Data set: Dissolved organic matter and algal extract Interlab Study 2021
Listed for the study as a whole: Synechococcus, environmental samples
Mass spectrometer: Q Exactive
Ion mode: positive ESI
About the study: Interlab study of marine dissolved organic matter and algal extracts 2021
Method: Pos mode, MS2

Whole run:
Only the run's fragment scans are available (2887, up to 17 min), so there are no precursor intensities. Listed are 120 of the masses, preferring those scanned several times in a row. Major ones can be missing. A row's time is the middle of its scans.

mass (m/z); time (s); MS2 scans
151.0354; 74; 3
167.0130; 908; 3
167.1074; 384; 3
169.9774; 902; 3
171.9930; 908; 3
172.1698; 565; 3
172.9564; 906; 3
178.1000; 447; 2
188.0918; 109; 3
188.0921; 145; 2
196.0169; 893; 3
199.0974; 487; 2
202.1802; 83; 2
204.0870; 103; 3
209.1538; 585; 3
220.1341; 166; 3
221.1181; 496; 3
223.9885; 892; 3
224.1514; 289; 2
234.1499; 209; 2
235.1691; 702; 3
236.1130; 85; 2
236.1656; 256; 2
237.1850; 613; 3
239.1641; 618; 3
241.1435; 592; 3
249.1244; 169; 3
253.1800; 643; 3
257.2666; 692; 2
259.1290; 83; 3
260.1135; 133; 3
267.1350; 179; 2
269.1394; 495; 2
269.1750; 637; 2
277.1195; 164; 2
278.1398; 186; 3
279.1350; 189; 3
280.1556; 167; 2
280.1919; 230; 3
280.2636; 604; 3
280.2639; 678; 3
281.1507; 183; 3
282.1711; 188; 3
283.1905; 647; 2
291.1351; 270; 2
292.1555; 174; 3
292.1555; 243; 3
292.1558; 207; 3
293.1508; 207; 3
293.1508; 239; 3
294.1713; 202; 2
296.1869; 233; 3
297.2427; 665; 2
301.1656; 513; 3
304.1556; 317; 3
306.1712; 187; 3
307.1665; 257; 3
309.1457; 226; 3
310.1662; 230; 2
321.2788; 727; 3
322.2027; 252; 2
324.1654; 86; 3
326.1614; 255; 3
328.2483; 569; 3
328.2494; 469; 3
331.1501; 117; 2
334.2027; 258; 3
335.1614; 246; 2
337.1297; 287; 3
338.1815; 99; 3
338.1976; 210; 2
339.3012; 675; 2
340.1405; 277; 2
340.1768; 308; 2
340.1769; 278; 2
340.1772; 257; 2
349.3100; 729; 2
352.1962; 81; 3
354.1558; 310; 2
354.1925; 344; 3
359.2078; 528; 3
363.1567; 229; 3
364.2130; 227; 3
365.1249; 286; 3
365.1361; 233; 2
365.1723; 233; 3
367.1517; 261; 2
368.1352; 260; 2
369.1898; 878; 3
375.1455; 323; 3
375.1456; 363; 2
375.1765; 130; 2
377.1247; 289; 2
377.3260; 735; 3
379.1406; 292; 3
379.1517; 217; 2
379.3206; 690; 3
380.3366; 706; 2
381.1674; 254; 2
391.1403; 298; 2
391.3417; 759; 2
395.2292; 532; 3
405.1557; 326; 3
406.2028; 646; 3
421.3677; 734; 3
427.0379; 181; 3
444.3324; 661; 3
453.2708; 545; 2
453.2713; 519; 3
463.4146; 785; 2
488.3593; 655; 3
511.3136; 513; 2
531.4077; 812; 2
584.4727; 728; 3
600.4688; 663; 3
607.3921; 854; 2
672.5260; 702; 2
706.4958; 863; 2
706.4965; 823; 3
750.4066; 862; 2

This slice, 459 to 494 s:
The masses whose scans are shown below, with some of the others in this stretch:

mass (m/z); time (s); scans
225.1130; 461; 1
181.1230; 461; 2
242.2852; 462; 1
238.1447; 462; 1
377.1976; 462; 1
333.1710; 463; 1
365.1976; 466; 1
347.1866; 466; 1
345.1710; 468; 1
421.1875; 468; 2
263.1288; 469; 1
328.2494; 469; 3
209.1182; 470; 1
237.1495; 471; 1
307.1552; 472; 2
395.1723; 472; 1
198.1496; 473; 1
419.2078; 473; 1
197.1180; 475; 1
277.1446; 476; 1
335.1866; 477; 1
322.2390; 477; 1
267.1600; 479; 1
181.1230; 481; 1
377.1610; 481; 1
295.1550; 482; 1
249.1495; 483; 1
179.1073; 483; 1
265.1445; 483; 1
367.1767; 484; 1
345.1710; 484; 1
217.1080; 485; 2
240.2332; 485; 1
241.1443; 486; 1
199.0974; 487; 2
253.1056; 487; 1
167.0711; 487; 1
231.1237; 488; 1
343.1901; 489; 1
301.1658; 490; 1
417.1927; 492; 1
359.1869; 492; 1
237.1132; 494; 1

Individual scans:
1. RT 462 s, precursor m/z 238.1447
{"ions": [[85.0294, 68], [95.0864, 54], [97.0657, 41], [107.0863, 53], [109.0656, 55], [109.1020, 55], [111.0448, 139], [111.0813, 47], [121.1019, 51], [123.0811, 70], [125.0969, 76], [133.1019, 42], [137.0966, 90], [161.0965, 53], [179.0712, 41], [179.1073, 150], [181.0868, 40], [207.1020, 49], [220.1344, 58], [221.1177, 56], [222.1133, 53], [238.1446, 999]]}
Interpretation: The ion is C13H20NO3+.
Annotated peaks:
  85.0294 = C4H5O2+ (loss of C9H15NO)
  95.0864 = C7H11+ (loss of C6H9NO3)
  97.0657 = C6H9O+ (loss of C7H11NO2)
  107.0863 = C8H11+ (loss of C5H9NO3)
  109.0656 = C7H9O+ (loss of C6H11NO2)
  109.1020 = C8H13+ (loss of C5H7NO3)
  111.0448 = C6H7O2+ (loss of C7H13NO)
  111.0813 = C7H11O+ (loss of C6H9NO2)
  125.0969 = C8H13O+ (loss of C5H7NO2)
  161.0965 = C11H13O+ (loss of C2H7NO2)
  179.0712 = C10H11O3+ (loss of C3H9N)
  179.1073 = C11H15O2+ (loss of C2H5NO)
  181.0868 = C10H13O3+ (loss of C3H7N)
  207.1020 = C12H15O3+ (loss of CH5N)
  220.1344 = C13H18NO2+ (loss of H2O)
  221.1177 = C13H17O3+ (loss of NH3)
  222.1133 = C12H16NO3+ (loss of CH4)
  238.1446 = C13H20NO3+ (precursor)

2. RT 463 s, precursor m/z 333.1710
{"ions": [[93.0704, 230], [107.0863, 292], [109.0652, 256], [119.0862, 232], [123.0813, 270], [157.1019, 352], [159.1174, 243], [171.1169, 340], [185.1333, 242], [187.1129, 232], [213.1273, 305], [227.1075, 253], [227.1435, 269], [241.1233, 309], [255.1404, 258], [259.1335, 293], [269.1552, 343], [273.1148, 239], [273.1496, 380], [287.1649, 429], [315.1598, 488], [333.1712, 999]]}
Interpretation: The ion is C19H25O5+.
Annotated peaks:
  93.0704 = C7H9+
  107.0863 = C8H11+
  109.0652 = C7H9O+
  119.0862 = C9H11+
  157.1019 = C12H13+ (loss of C7H12O5)
  159.1174 = C12H15+ (loss of C7H10O5)
  171.1169 = C13H15+ (loss of C6H10O5)
  185.1333 = C14H17+ (loss of C5H8O5)
  187.1129 = C13H15O+ (loss of C6H10O4)
  213.1273 = C15H17O+ (loss of C4H8O4)
  227.1075 = C15H15O2+ (loss of C4H10O3)
  227.1435 = C16H19O+ (loss of C3H6O4)
  241.1233 = C16H17O2+ (loss of C3H8O3)
  255.1404 = C17H19O2+ (loss of C2H6O3)
  259.1335 = C16H19O3+ (loss of C3H6O2)
  269.1552 = C18H21O2+ (loss of CH2O2 + H2O)
  273.1148 = C16H17O4+ (loss of C3H8O)
  273.1496 = C17H21O3+ (loss of C2H4O2)
  287.1649 = C18H23O3+ (loss of CH2O2)
  315.1598 = C19H23O4+ (loss of H2O)
  333.1712 = C19H25O5+ (precursor)

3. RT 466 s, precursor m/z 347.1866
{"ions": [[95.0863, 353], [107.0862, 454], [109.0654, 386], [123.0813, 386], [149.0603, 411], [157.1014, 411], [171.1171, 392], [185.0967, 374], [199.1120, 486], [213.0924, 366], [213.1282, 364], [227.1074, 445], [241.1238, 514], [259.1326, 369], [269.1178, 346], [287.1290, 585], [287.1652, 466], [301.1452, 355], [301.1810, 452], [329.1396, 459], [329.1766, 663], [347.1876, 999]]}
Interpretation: The ion is C20H27O5+.
Annotated peaks:
  95.0863 = C7H11+
  107.0862 = C8H11+
  109.0654 = C7H9O+
  149.0603 = C9H9O2+ (loss of C11H18O3)
  157.1014 = C12H13+ (loss of C8H14O5)
  171.1171 = C13H15+ (loss of C7H12O5)
  185.0967 = C13H13O+ (loss of C7H14O4)
  199.1120 = C14H15O+ (loss of C6H12O4)
  213.0924 = C14H13O2+ (loss of C6H14O3)
  213.1282 = C15H17O+ (loss of C5H10O4)
  227.1074 = C15H15O2+ (loss of C5H12O3)
  241.1238 = C16H17O2+ (loss of C4H10O3)
  259.1326 = C16H19O3+ (loss of C4H8O2)
  269.1178 = C17H17O3+
  287.1290 = C17H19O4+ (loss of C3H8O)
  287.1652 = C18H23O3+ (loss of C2H4O2)
  301.1452 = C18H21O4+ (loss of C2H6O)
  301.1810 = C19H25O3+ (loss of CH2O2)
  329.1766 = C20H25O4+ (loss of H2O)
  347.1876 = C20H27O5+ (precursor)

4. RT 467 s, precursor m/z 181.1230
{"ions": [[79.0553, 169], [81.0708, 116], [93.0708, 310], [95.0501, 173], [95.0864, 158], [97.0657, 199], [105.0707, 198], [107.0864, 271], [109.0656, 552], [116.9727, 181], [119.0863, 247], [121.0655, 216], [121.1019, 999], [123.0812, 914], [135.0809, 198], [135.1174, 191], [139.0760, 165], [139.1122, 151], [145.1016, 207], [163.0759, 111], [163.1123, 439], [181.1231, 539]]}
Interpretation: The ion is C11H17O2+.
Annotated peaks:
  79.0553 = C6H7+ (loss of C5H10O2)
  81.0708 = C6H9+ (loss of C5H8O2)
  93.0708 = C7H9+ (loss of C4H8O2)
  95.0501 = C6H7O+ (loss of C5H10O)
  95.0864 = C7H11+ (loss of C4H6O2)
  97.0657 = C6H9O+ (loss of C5H8O)
  105.0707 = C8H9+ (loss of C3H8O2)
  107.0864 = C8H11+ (loss of C3H6O2)
  109.0656 = C7H9O+ (loss of C4H8O)
  119.0863 = C9H11+ (loss of C2H6O2)
  121.0655 = C8H9O+ (loss of C3H8O)
  135.0809 = C9H11O+ (loss of C2H6O)
  135.1174 = C10H15+ (loss of CH2O2)
  139.0760 = C8H11O2+ (loss of C3H6)
  139.1122 = C9H15O+ (loss of C2H2O)
  145.1016 = C11H13+ (loss of 2 H2O)
  163.1123 = C11H15O+ (loss of H2O)
  181.1231 = C11H17O2+ (precursor)

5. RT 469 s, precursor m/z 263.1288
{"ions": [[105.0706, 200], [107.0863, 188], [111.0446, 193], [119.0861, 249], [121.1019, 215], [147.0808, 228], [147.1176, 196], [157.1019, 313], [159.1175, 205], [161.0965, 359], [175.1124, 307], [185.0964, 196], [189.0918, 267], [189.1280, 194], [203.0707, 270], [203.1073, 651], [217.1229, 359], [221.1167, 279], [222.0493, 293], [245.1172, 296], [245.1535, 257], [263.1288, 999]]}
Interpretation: The ion is C15H19O4+.
Annotated peaks:
  105.0706 = C8H9+ (loss of C7H10O4)
  107.0863 = C8H11+ (loss of C7H8O4)
  111.0446 = C6H7O2+ (loss of C9H12O2)
  119.0861 = C9H11+ (loss of C6H8O4)
  147.0808 = C10H11O+ (loss of C5H8O3)
  147.1176 = C11H15+ (loss of C4H4O4)
  157.1019 = C12H13+ (loss of C3H6O4)
  159.1175 = C12H15+ (loss of C3H4O4)
  161.0965 = C11H13O+ (loss of C4H6O3)
  175.1124 = C12H15O+ (loss of C3H4O3)
  185.0964 = C13H13O+ (loss of C2H6O3)
  189.0918 = C12H13O2+ (loss of C3H6O2)
  189.1280 = C13H17O+ (loss of C2H2O3)
  203.0707 = C12H11O3+ (loss of C3H8O)
  203.1073 = C13H15O2+ (loss of C2H4O2)
  217.1229 = C14H17O2+ (loss of CH2O2)
  221.1167 = C13H17O3+ (loss of C2H2O)
  245.1172 = C15H17O3+ (loss of H2O)
  263.1288 = C15H19O4+ (precursor)

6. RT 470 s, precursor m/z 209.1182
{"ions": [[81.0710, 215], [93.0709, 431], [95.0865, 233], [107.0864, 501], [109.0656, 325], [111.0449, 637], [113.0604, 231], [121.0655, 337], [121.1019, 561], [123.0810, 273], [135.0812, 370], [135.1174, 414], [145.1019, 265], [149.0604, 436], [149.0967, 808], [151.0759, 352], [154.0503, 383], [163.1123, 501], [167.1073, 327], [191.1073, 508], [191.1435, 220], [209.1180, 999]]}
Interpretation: The ion is C12H17O3+.
Annotated peaks:
  81.0710 = C6H9+ (loss of C6H8O3)
  93.0709 = C7H9+ (loss of C5H8O3)
  95.0865 = C7H11+ (loss of C5H6O3)
  107.0864 = C8H11+ (loss of C4H6O3)
  109.0656 = C7H9O+ (loss of C5H8O2)
  111.0449 = C6H7O2+ (loss of C6H10O)
  113.0604 = C6H9O2+ (loss of C6H8O)
  121.0655 = C8H9O+ (loss of C4H8O2)
  135.0812 = C9H11O+ (loss of C3H6O2)
  135.1174 = C10H15+ (loss of C2H2O3)
  145.1019 = C11H13+ (loss of CH2O2 + H2O)
  149.0604 = C9H9O2+ (loss of C3H8O)
  149.0967 = C10H13O+ (loss of C2H4O2)
  151.0759 = C9H11O2+ (loss of C3H6O)
  163.1123 = C11H15O+ (loss of CH2O2)
  167.1073 = C10H15O2+ (loss of C2H2O)
  191.1073 = C12H15O2+ (loss of H2O)
  209.1180 = C12H17O3+ (precursor)

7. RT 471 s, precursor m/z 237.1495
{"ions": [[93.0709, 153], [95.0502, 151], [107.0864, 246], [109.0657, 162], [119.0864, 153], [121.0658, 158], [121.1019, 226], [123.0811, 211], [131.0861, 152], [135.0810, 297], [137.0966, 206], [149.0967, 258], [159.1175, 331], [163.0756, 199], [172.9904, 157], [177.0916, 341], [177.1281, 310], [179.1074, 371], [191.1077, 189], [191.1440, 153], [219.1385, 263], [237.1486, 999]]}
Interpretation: Ion C14H21O3+, likely [M+H]+ of C14H20O3; structure open.
Annotated peaks:
  93.0709 = C7H9+ (loss of C7H12O3)
  95.0502 = C6H7O+ (loss of C8H14O2)
  107.0864 = C8H11+ (loss of C6H10O3)
  109.0657 = C7H9O+ (loss of C7H12O2)
  119.0864 = C9H11+ (loss of C5H10O3)
  121.0658 = C8H9O+ (loss of C6H12O2)
  131.0861 = C10H11+ (loss of C4H10O3)
  135.0810 = C9H11O+ (loss of C5H10O2)
  149.0967 = C10H13O+ (loss of C4H8O2)
  159.1175 = C12H15+ (loss of C2H6O3)
  163.0756 = C10H11O2+ (loss of C4H10O)
  177.0916 = C11H13O2+ (loss of C3H8O)
  177.1281 = C12H17O+ (loss of C2H4O2)
  179.1074 = C11H15O2+ (loss of C3H6O)
  191.1077 = C12H15O2+ (loss of C2H6O)
  191.1440 = C13H19O+ (loss of CH2O2)
  219.1385 = C14H19O2+ (loss of H2O)
  237.1486 = C14H21O3+ (precursor)
Candidates for C14H20O3 [M+H]+, with the chance of each:
  CC(=O)C=C(C)C12OOC(C=C1C)CC2(C)C (0.06)
  foedanolide, CCCCC1C(=O)C(C)=C(C)C12CCC(=O)O2 (0.06)
  other (0.88)

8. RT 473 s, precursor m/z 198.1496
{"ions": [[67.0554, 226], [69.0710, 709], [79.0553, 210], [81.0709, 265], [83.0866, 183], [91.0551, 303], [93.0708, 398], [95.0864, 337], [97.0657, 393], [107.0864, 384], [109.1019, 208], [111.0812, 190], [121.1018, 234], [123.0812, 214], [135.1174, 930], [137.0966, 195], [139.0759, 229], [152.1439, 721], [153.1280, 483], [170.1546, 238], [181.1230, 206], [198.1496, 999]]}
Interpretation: The ion is C11H20NO2+.
Annotated peaks:
  67.0554 = C5H7+ (loss of C6H13NO2)
  69.0710 = C5H9+ (loss of C6H11NO2)
  79.0553 = C6H7+ (loss of C5H13NO2)
  81.0709 = C6H9+ (loss of C5H11NO2)
  83.0866 = C6H11+ (loss of C5H9NO2)
  91.0551 = C7H7+
  93.0708 = C7H9+ (loss of C4H11NO2)
  95.0864 = C7H11+ (loss of C4H9NO2)
  97.0657 = C6H9O+ (loss of C5H11NO)
  107.0864 = C8H11+ (loss of C3H9NO2)
  109.1019 = C8H13+ (loss of C3H7NO2)
  111.0812 = C7H11O+ (loss of C4H9NO)
  135.1174 = C10H15+ (loss of CH5NO2)
  139.0759 = C8H11O2+ (loss of C3H9N)
  152.1439 = C10H18N+ (loss of CH2O2)
  153.1280 = C10H17O+ (loss of CH3NO)
  170.1546 = C10H20NO+ (loss of CO)
  181.1230 = C11H17O2+ (loss of NH3)
  198.1496 = C11H20NO2+ (precursor)
Candidates, with the chance of each:
  azacyclododecane-2,12-dione, O=C1CCCCCCCCCC(=O)N1 as [M+H]+ (0.09)
  11-amino-11-oxoundecanoic acid, NC(=O)CCCCCCCCCC(=O)O as [M+H-H2O]+ (in silico) (0.03)
  other (0.88)

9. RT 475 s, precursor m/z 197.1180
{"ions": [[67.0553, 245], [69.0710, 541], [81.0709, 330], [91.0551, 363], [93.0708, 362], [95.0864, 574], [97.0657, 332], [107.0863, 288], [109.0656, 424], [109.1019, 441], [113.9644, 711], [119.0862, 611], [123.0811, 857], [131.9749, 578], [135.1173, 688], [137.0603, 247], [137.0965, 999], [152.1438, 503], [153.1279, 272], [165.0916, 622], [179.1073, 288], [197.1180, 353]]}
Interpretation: The ion is C11H17O3+.
Annotated peaks:
  67.0553 = C5H7+ (loss of C6H10O3)
  69.0710 = C5H9+ (loss of C6H8O3)
  81.0709 = C6H9+ (loss of C5H8O3)
  91.0551 = C7H7+ (loss of C4H10O3)
  93.0708 = C7H9+ (loss of C4H8O3)
  95.0864 = C7H11+ (loss of C4H6O3)
  97.0657 = C6H9O+ (loss of C5H8O2)
  107.0863 = C8H11+ (loss of C3H6O3)
  109.0656 = C7H9O+ (loss of C4H8O2)
  109.1019 = C8H13+ (loss of C3H4O3)
  119.0862 = C9H11+ (loss of C2H6O3)
  135.1173 = C10H15+ (loss of CH2O3)
  137.0603 = C8H9O2+ (loss of C3H8O)
  153.1279 = C10H17O+ (loss of CO2)
  165.0916 = C10H13O2+ (loss of CH4O)
  179.1073 = C11H15O2+ (loss of H2O)
  197.1180 = C11H17O3+ (precursor)

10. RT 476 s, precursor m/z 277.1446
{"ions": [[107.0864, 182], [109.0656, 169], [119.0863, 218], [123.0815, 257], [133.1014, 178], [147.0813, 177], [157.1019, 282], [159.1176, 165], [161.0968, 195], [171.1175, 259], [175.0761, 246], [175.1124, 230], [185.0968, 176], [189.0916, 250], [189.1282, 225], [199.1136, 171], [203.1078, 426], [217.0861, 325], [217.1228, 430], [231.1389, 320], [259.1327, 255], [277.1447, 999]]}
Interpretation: The ion is C16H21O4+.
Annotated peaks:
  107.0864 = C8H11+ (loss of C8H10O4)
  109.0656 = C7H9O+ (loss of C9H12O3)
  119.0863 = C9H11+ (loss of C7H10O4)
  147.0813 = C10H11O+ (loss of C6H10O3)
  157.1019 = C12H13+ (loss of C4H8O4)
  159.1176 = C12H15+ (loss of C4H6O4)
  161.0968 = C11H13O+ (loss of C5H8O3)
  171.1175 = C13H15+ (loss of C3H6O4)
  175.0761 = C11H11O2+ (loss of C5H10O2)
  175.1124 = C12H15O+ (loss of C4H6O3)
  185.0968 = C13H13O+ (loss of C3H8O3)
  189.0916 = C12H13O2+ (loss of C4H8O2)
  189.1282 = C13H17O+ (loss of C3H4O3)
  199.1136 = C14H15O+ (loss of C2H6O3)
  203.1078 = C13H15O2+ (loss of C3H6O2)
  217.0861 = C13H13O3+ (loss of C3H8O)
  217.1228 = C14H17O2+ (loss of C2H4O2)
  231.1389 = C15H19O2+ (loss of CH2O2)
  259.1327 = C16H19O3+ (loss of H2O)
  277.1447 = C16H21O4+ (precursor)

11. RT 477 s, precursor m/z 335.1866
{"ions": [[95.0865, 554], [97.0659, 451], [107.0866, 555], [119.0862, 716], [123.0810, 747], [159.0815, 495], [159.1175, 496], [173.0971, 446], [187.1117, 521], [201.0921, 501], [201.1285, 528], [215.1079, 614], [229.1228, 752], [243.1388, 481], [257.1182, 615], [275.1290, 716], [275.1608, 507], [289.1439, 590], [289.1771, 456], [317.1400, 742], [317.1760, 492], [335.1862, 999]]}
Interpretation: The ion is C19H27O5+.
Annotated peaks:
  95.0865 = C7H11+
  97.0659 = C6H9O+
  107.0866 = C8H11+
  119.0862 = C9H11+
  159.0815 = C11H11O+ (loss of C8H16O4)
  159.1175 = C12H15+ (loss of C7H12O5)
  173.0971 = C12H13O+ (loss of C7H14O4)
  187.1117 = C13H15O+ (loss of C6H12O4)
  201.0921 = C13H13O2+ (loss of C6H14O3)
  201.1285 = C14H17O+ (loss of C5H10O4)
  215.1079 = C14H15O2+ (loss of C5H12O3)
  229.1228 = C15H17O2+ (loss of C4H10O3)
  243.1388 = C16H19O2+ (loss of C3H8O3)
  257.1182 = C16H17O3+
  275.1290 = C16H19O4+ (loss of C3H8O)
  289.1439 = C17H21O4+ (loss of C2H6O)
  317.1760 = C19H25O4+ (loss of H2O)
  335.1862 = C19H27O5+ (precursor)

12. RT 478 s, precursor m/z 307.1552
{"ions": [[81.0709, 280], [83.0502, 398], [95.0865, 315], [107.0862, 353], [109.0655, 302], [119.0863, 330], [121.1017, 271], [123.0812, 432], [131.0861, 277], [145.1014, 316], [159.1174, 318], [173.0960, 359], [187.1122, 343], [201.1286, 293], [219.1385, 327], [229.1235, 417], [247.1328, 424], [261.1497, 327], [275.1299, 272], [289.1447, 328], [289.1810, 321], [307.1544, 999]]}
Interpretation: Ion C17H23O5+, likely [M+H]+ of C17H22O5; structure open.
Annotated peaks:
  81.0709 = C6H9+
  83.0502 = C5H7O+
  95.0865 = C7H11+
  107.0862 = C8H11+
  109.0655 = C7H9O+ (loss of C10H14O4)
  119.0863 = C9H11+ (loss of C8H12O5)
  131.0861 = C10H11+ (loss of C7H12O5)
  145.1014 = C11H13+ (loss of C6H10O5)
  159.1174 = C12H15+ (loss of C5H8O5)
  173.0960 = C12H13O+ (loss of C5H10O4)
  187.1122 = C13H15O+ (loss of C4H8O4)
  201.1286 = C14H17O+ (loss of C3H6O4)
  219.1385 = C14H19O2+ (loss of C3H4O3)
  229.1235 = C15H17O2+ (loss of C2H6O3)
  247.1328 = C15H19O3+ (loss of C2H4O2)
  261.1497 = C16H21O3+ (loss of CH2O2)
  275.1299 = C16H19O4+ (loss of CH4O)
  289.1447 = C17H21O4+ (loss of H2O)
  307.1544 = C17H23O5+ (precursor)

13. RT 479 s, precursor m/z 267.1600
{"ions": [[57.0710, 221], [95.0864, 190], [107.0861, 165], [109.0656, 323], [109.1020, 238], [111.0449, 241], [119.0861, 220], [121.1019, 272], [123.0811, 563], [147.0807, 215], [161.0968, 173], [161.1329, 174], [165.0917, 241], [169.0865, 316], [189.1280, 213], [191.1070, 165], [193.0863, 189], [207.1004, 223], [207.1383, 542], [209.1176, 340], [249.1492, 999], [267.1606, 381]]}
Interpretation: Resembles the [M+H]+ spectrum of parthenolide (C=C1C(=O)OC2C1CCC(C)=CCCC1(C)OC21, m/z 249.1485); the precursor differs by +H2O. That gives C15H23O4+. Treat the relationship as a lead only.
Annotated peaks:
  95.0864 = C7H11+ (loss of C8H12O4)
  107.0861 = C8H11+ (loss of C7H12O4)
  109.0656 = C7H9O+ (loss of C8H14O3)
  109.1020 = C8H13+ (loss of C7H10O4)
  119.0861 = C9H11+ (loss of C6H12O4)
  147.0807 = C10H11O+ (loss of C5H12O3)
  161.0968 = C11H13O+ (loss of C4H10O3)
  161.1329 = C12H17+ (loss of C3H6O4)
  165.0917 = C10H13O2+ (loss of C5H10O2)
  169.0865 = C9H13O3+ (loss of C6H10O)
  189.1280 = C13H17O+ (loss of C2H6O3)
  191.1070 = C12H15O2+ (loss of C3H8O2)
  193.0863 = C11H13O3+ (loss of C4H10O)
  207.1004 = C12H15O3+ (loss of C3H8O)
  207.1383 = C13H19O2+ (loss of C2H4O2)
  209.1176 = C12H17O3+ (loss of C3H6O)
  249.1492 = C15H21O3+ (loss of H2O)
  267.1606 = C15H23O4+ (precursor)

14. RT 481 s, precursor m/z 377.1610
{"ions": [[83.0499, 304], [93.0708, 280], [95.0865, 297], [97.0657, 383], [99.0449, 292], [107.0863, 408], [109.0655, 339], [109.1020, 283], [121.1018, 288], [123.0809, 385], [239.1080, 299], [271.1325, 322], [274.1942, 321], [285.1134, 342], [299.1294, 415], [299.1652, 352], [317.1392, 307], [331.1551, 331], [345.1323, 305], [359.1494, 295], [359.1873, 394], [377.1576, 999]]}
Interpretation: Ion C20H25O7+, likely [M+H]+ of C20H24O7; structure open.
Annotated peaks:
  83.0499 = C5H7O+
  93.0708 = C7H9+
  95.0865 = C7H11+
  97.0657 = C6H9O+
  99.0449 = C5H7O2+
  107.0863 = C8H11+
  109.0655 = C7H9O+
  109.1020 = C8H13+
  239.1080 = C16H15O2+ (loss of C4H10O5)
  271.1325 = C17H19O3+ (loss of C3H6O4)
  285.1134 = C17H17O4+ (loss of C3H8O3)
  299.1294 = C18H19O4+ (loss of C2H6O3)
  299.1652 = C19H23O3+ (loss of CH2O4)
  317.1392 = C18H21O5+ (loss of C2H4O2)
  331.1551 = C19H23O5+ (loss of CH2O2)
  345.1323 = C19H21O6+ (loss of CH4O)
  359.1494 = C20H23O6+ (loss of H2O)
  377.1576 = C20H25O7+ (precursor)
Candidates for C20H24O7 [M+H]+, with the chance of each:
  Diosbulbin A, COC(=O)C1CC(O)CC2C1C1CC3(OC(c4ccoc4)CC23C)C(=O)O1 (0.06)
  COC(=O)C1C2C3(C)C(=O)CC(O)C2(OC3=O)C2CCC3(C)CC12CC3=O (0.04)
  other (0.90)

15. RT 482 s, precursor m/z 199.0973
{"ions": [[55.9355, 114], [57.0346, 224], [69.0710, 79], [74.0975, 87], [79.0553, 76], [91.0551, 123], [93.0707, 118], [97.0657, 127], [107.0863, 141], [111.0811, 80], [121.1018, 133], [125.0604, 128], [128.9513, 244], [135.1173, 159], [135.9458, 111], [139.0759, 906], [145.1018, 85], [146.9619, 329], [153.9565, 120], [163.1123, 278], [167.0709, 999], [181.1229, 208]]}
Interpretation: Ion C10H15O4+, likely [M+H]+ of C10H14O4; structure open.
Annotated peaks:
  57.0346 = C3H5O+ (loss of C7H10O3)
  69.0710 = C5H9+ (loss of C5H6O4)
  79.0553 = C6H7+ (loss of C4H8O4)
  91.0551 = C7H7+ (loss of C3H8O4)
  93.0707 = C7H9+ (loss of C3H6O4)
  97.0657 = C6H9O+ (loss of C4H6O3)
  107.0863 = C8H11+ (loss of C2H4O4)
  111.0811 = C7H11O+ (loss of C3H4O3)
  125.0604 = C7H9O2+ (loss of C3H6O2)
  139.0759 = C8H11O2+ (loss of C2H4O2)
  167.0709 = C9H11O3+ (loss of CH4O)

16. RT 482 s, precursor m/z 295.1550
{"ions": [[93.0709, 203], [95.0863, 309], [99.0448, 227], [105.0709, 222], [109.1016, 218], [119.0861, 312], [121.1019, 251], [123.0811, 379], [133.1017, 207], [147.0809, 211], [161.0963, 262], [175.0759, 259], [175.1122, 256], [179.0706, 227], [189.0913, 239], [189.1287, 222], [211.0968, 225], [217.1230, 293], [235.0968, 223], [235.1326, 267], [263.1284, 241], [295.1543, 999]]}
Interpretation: Ion C16H23O5+, likely [M+H]+ of C16H22O5; structure open.
Annotated peaks:
  93.0709 = C7H9+
  95.0863 = C7H11+
  99.0448 = C5H7O2+ (loss of C11H16O3)
  105.0709 = C8H9+ (loss of C8H14O5)
  109.1016 = C8H13+ (loss of C8H10O5)
  119.0861 = C9H11+ (loss of C7H12O5)
  147.0809 = C10H11O+ (loss of C6H12O4)
  161.0963 = C11H13O+ (loss of C5H10O4)
  175.0759 = C11H11O2+ (loss of C5H12O3)
  175.1122 = C12H15O+ (loss of C4H8O4)
  179.0706 = C10H11O3+ (loss of C6H12O2)
  189.0913 = C12H13O2+ (loss of C4H10O3)
  189.1287 = C13H17O+ (loss of C3H6O4)
  211.0968 = C11H15O4+ (loss of C5H8O)
  217.1230 = C14H17O2+ (loss of C2H6O3)
  235.0968 = C13H15O4+ (loss of C3H8O)
  235.1326 = C14H19O3+ (loss of C2H4O2)
  263.1284 = C15H19O4+ (loss of CH4O)
  295.1543 = C16H23O5+ (precursor)

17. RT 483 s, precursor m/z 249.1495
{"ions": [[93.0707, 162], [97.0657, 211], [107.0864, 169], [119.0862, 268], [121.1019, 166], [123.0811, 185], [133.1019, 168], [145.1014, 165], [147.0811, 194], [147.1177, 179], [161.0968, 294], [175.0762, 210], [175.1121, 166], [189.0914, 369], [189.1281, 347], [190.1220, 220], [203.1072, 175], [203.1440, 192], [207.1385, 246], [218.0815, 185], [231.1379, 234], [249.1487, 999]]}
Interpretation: Ion C15H21O3+, likely [M+H]+ of C15H20O3; structure open.
Annotated peaks:
  93.0707 = C7H9+ (loss of C8H12O3)
  97.0657 = C6H9O+ (loss of C9H12O2)
  107.0864 = C8H11+ (loss of C7H10O3)
  119.0862 = C9H11+ (loss of C6H10O3)
  145.1014 = C11H13+ (loss of C4H8O3)
  147.0811 = C10H11O+ (loss of C5H10O2)
  147.1177 = C11H15+ (loss of C4H6O3)
  161.0968 = C11H13O+ (loss of C4H8O2)
  175.0762 = C11H11O2+ (loss of C4H10O)
  175.1121 = C12H15O+ (loss of C3H6O2)
  189.0914 = C12H13O2+ (loss of C3H8O)
  189.1281 = C13H17O+ (loss of C2H4O2)
  203.1072 = C13H15O2+ (loss of C2H6O)
  203.1440 = C14H19O+ (loss of CH2O2)
  207.1385 = C13H19O2+ (loss of C2H2O)
  231.1379 = C15H19O2+ (loss of H2O)
  249.1487 = C15H21O3+ (precursor)

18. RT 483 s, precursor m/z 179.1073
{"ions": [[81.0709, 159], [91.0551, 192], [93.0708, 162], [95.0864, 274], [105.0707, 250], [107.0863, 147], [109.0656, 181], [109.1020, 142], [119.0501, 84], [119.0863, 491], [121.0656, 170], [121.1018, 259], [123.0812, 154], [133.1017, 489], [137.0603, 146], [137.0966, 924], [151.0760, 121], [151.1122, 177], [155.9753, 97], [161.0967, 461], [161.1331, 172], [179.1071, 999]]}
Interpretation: The ion is C11H15O2+.
Annotated peaks:
  81.0709 = C6H9+ (loss of C5H6O2)
  91.0551 = C7H7+ (loss of C4H8O2)
  93.0708 = C7H9+ (loss of C4H6O2)
  95.0864 = C7H11+ (loss of C4H4O2)
  105.0707 = C8H9+ (loss of C3H6O2)
  107.0863 = C8H11+ (loss of C3H4O2)
  109.0656 = C7H9O+ (loss of C4H6O)
  109.1020 = C8H13+ (loss of C3H2O2)
  119.0501 = C8H7O+ (loss of C3H8O)
  119.0863 = C9H11+ (loss of C2H4O2)
  121.0656 = C8H9O+ (loss of C3H6O)
  137.0603 = C8H9O2+ (loss of C3H6)
  151.0760 = C9H11O2+ (loss of C2H4)
  151.1122 = C10H15O+ (loss of CO)
  161.0967 = C11H13O+ (loss of H2O)
  179.1071 = C11H15O2+ (precursor)

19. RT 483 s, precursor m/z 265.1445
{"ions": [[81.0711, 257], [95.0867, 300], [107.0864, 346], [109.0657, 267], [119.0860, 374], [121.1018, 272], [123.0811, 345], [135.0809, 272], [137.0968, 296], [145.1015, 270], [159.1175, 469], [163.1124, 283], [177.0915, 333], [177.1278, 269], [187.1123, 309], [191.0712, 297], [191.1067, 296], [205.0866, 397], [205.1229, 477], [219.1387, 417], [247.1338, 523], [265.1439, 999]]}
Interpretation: The ion is C15H21O4+.
Annotated peaks:
  81.0711 = C6H9+ (loss of C9H12O4)
  95.0867 = C7H11+ (loss of C8H10O4)
  107.0864 = C8H11+ (loss of C7H10O4)
  109.0657 = C7H9O+ (loss of C8H12O3)
  119.0860 = C9H11+ (loss of C6H10O4)
  135.0809 = C9H11O+ (loss of C6H10O3)
  145.1015 = C11H13+ (loss of C4H8O4)
  159.1175 = C12H15+ (loss of C3H6O4)
  163.1124 = C11H15O+ (loss of C4H6O3)
  177.0915 = C11H13O2+ (loss of C4H8O2)
  177.1278 = C12H17O+ (loss of C3H4O3)
  187.1123 = C13H15O+ (loss of C2H6O3)
  191.0712 = C11H11O3+ (loss of C4H10O)
  191.1067 = C12H15O2+ (loss of C3H6O2)
  205.0866 = C12H13O3+ (loss of C3H8O)
  205.1229 = C13H17O2+ (loss of C2H4O2)
  219.1387 = C14H19O2+ (loss of CH2O2)
  247.1338 = C15H19O3+ (loss of H2O)
  265.1439 = C15H21O4+ (precursor)

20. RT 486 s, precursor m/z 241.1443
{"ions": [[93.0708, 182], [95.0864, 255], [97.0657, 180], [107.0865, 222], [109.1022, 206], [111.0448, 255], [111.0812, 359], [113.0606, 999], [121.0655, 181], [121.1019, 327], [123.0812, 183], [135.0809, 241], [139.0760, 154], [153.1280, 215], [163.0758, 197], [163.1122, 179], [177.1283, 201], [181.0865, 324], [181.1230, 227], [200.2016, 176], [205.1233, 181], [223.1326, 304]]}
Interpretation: Ion C13H21O4+, likely [M+H]+ of C13H20O4; structure open.
Annotated peaks:
  93.0708 = C7H9+ (loss of C6H12O4)
  95.0864 = C7H11+ (loss of C6H10O4)
  97.0657 = C6H9O+ (loss of C7H12O3)
  107.0865 = C8H11+ (loss of C5H10O4)
  109.1022 = C8H13+ (loss of C5H8O4)
  111.0448 = C6H7O2+ (loss of C7H14O2)
  111.0812 = C7H11O+ (loss of C6H10O3)
  113.0606 = C6H9O2+ (loss of C7H12O2)
  121.0655 = C8H9O+ (loss of C5H12O3)
  135.0809 = C9H11O+ (loss of C4H10O3)
  139.0760 = C8H11O2+ (loss of C5H10O2)
  153.1280 = C10H17O+ (loss of C3H4O3)
  163.0758 = C10H11O2+
  163.1122 = C11H15O+ (loss of C2H6O3)
  177.1283 = C12H17O+ (loss of CH2O2 + H2O)
  181.0865 = C10H13O3+ (loss of C3H8O)
  181.1230 = C11H17O2+ (loss of C2H4O2)
  205.1233 = C13H17O2+ (loss of 2 H2O)
  223.1326 = C13H19O3+ (loss of H2O)

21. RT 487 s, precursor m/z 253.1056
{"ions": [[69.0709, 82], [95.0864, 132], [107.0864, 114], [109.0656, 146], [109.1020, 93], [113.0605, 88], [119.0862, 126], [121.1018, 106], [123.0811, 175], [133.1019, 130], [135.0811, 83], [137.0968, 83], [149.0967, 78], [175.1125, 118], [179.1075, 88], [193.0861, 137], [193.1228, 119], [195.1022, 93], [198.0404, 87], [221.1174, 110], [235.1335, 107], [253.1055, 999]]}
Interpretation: Ion C11H18NaO5+, likely [M+Na]+ of C11H18O5; structure open. This scan alone may not settle the call.
Annotated peaks:
  69.0709 = C5H9+ (loss of C6H9NaO5)
  95.0864 = C7H11+ (loss of C4H7NaO5)
  107.0864 = C8H11+ (loss of C3H7NaO5)
  109.0656 = C7H9O+ (loss of C4H9NaO4)
  109.1020 = C8H13+ (loss of C3H5NaO5)
  113.0605 = C6H9O2+ (loss of C5H9NaO3)
  119.0862 = C9H11+
  135.0811 = C9H11O+
  149.0967 = C10H13O+
  179.1075 = C11H15O2+
  253.1055 = C11H18NaO5+ (precursor)

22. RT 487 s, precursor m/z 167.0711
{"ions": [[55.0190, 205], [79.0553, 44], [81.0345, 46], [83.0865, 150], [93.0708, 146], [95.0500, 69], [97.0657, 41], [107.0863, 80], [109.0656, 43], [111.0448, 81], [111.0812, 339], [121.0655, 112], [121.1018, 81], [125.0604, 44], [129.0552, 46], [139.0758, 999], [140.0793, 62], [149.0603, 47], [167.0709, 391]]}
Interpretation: The ion is C9H11O3+.
Annotated peaks:
  55.0190 = C3H3O+ (loss of C6H8O2)
  79.0553 = C6H7+ (loss of C3H4O3)
  81.0345 = C5H5O+ (loss of C4H6O2)
  83.0865 = C6H11+ (loss of C3O3)
  93.0708 = C7H9+ (loss of C2H2O3)
  95.0500 = C6H7O+ (loss of C3H4O2)
  97.0657 = C6H9O+ (loss of C3H2O2)
  109.0656 = C7H9O+ (loss of C2H2O2)
  111.0448 = C6H7O2+ (loss of C3H4O)
  111.0812 = C7H11O+ (loss of C2O2)
  121.0655 = C8H9O+ (loss of CH2O2)
  125.0604 = C7H9O2+ (loss of C2H2O)
  129.0552 = C6H9O3+ (loss of C3H2)
  139.0758 = C8H11O2+ (loss of CO)
  149.0603 = C9H9O2+ (loss of H2O)
  167.0709 = C9H11O3+ (precursor)

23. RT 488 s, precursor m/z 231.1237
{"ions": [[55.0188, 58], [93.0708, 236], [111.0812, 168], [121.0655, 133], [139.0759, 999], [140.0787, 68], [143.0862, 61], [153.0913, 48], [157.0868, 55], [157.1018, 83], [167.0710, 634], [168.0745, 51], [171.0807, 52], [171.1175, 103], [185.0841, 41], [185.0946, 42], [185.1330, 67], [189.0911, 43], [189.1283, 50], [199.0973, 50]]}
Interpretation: Comes out with scan 21, and together they fit one molecule, C11H18O5, as [M+Na]+ there and [M+H]+ here. The ion is then C11H19O5+.
Annotated peaks:
  55.0188 = C3H3O+ (loss of C8H16O4)
  93.0708 = C7H9+ (loss of C4H10O5)
  111.0812 = C7H11O+ (loss of C4H8O4)
  121.0655 = C8H9O+
  139.0759 = C8H11O2+ (loss of C3H8O3)
  153.0913 = C9H13O2+ (loss of C2H6O3)
  157.0868 = C8H13O3+ (loss of C3H6O2)
  167.0710 = C9H11O3+
  199.0973 = C10H15O4+ (loss of CH4O)
Candidates for C11H18O5 [M+H]+, with the chance of each:
  dimethyl 4-oxononanedioate, COC(=O)CCCCC(=O)CCC(=O)OC (0.17)
  other (0.83)

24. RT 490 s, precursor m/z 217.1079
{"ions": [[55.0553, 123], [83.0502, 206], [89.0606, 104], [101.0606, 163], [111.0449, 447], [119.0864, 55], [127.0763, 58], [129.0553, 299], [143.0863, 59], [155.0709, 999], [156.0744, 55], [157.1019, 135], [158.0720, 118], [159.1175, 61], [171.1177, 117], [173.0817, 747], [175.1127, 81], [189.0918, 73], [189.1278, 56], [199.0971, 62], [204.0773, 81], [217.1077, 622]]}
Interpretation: Tentatively Lactone G (AA-DEG), O=C1CCCCC(=O)OCCOCCO1 or a related isomer (C10H16O5, [M+H]+).
Annotated peaks:
  55.0553 = C4H7+ (loss of C6H10O5)
  83.0502 = C5H7O+ (loss of C5H10O4)
  89.0606 = C4H9O2+ (loss of C6H8O3)
  101.0606 = C5H9O2+ (loss of C5H8O3)
  111.0449 = C6H7O2+ (loss of C4H10O3)
  119.0864 = C9H11+
  127.0763 = C7H11O2+ (loss of C3H6O3)
  129.0553 = C6H9O3+ (loss of C4H8O2)
  155.0709 = C8H11O3+ (loss of C2H6O2)
  173.0817 = C8H13O4+ (loss of C2H4O)
  199.0971 = C10H15O4+ (loss of H2O)
  217.1077 = C10H17O5+ (precursor)
Candidates for C10H16O5 [M+H]+, with the chance of each:
  Lactone G (AA-DEG), O=C1CCCCC(=O)OCCOCCO1 (0.35)
  other (0.65)

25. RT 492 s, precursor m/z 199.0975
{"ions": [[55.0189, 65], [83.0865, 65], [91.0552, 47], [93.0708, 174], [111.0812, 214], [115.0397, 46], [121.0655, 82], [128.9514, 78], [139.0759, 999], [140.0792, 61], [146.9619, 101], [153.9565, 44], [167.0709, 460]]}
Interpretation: Ion C10H15O4+, likely [M+H]+ of C10H14O4; structure open.
Annotated peaks:
  55.0189 = C3H3O+ (loss of C7H12O3)
  83.0865 = C6H11+ (loss of C4H4O4)
  91.0552 = C7H7+ (loss of C3H8O4)
  93.0708 = C7H9+ (loss of C3H6O4)
  111.0812 = C7H11O+ (loss of C3H4O3)
  115.0397 = C5H7O3+ (loss of C5H8O)
  121.0655 = C8H9O+ (loss of C2H6O3)
  139.0759 = C8H11O2+ (loss of C2H4O2)
  167.0709 = C9H11O3+ (loss of CH4O)

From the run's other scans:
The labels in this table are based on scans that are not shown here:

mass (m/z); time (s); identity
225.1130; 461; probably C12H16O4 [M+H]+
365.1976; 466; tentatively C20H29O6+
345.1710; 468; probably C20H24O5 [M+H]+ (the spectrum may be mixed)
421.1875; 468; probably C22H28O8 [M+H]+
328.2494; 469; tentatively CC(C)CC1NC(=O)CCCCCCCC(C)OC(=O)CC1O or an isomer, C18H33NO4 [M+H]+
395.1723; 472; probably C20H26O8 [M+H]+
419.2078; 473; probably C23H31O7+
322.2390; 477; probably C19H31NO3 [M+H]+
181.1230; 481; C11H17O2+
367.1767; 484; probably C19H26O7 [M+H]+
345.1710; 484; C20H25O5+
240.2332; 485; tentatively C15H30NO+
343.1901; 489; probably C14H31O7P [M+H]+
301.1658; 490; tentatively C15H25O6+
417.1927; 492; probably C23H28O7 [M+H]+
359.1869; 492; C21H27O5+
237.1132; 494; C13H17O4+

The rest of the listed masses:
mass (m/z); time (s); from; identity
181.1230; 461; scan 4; C11H17O2+
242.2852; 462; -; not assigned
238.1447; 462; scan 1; C13H20NO3+
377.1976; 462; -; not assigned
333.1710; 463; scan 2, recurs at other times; C19H25O5+ (perhaps background, or a peak's tail)
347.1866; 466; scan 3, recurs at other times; C20H27O5+ (perhaps background, or a peak's tail)
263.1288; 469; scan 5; C15H19O4+
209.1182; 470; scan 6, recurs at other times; C12H17O3+ (perhaps background, or a peak's tail)
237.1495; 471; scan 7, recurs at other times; probably C14H20O3 [M+H]+ (perhaps background, or a peak's tail)
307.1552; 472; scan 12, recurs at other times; probably C17H22O5 [M+H]+ (perhaps background, or a peak's tail)
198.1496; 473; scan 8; C11H20NO2+
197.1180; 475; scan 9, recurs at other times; C11H17O3+ (perhaps background, or a peak's tail)
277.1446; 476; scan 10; C16H21O4+
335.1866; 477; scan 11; C19H27O5+
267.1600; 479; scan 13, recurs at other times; C15H23O4+ (perhaps background, or a peak's tail)
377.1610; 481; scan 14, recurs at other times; probably C20H24O7 [M+H]+ (perhaps background, or a peak's tail)
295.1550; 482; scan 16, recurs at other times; probably C16H22O5 [M+H]+ (perhaps background, or a peak's tail)
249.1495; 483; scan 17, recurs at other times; probably C15H20O3 [M+H]+ (perhaps background, or a peak's tail)
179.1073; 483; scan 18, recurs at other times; C11H15O2+ (perhaps background, or a peak's tail)
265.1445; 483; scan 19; C15H21O4+
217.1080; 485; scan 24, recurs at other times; tentatively Lactone G (AA-DEG) or an isomer, C10H16O5 [M+H]+, usually a lab contaminant (perhaps background, or a peak's tail)
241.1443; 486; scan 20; probably C13H20O4 [M+H]+
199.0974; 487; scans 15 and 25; probably C10H14O4 [M+H]+
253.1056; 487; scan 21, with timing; probably [M+Na]+ of the molecule that gives 231.1237 (C11H18O5)
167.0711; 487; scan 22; C9H11O3+
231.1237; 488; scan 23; probably C11H18O5 [M+H]+

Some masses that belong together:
- At 488 s, 2 masses probably come from one molecule, C11H18O5: 231.1237 [M+H]+ and 253.1056 [M+Na]+.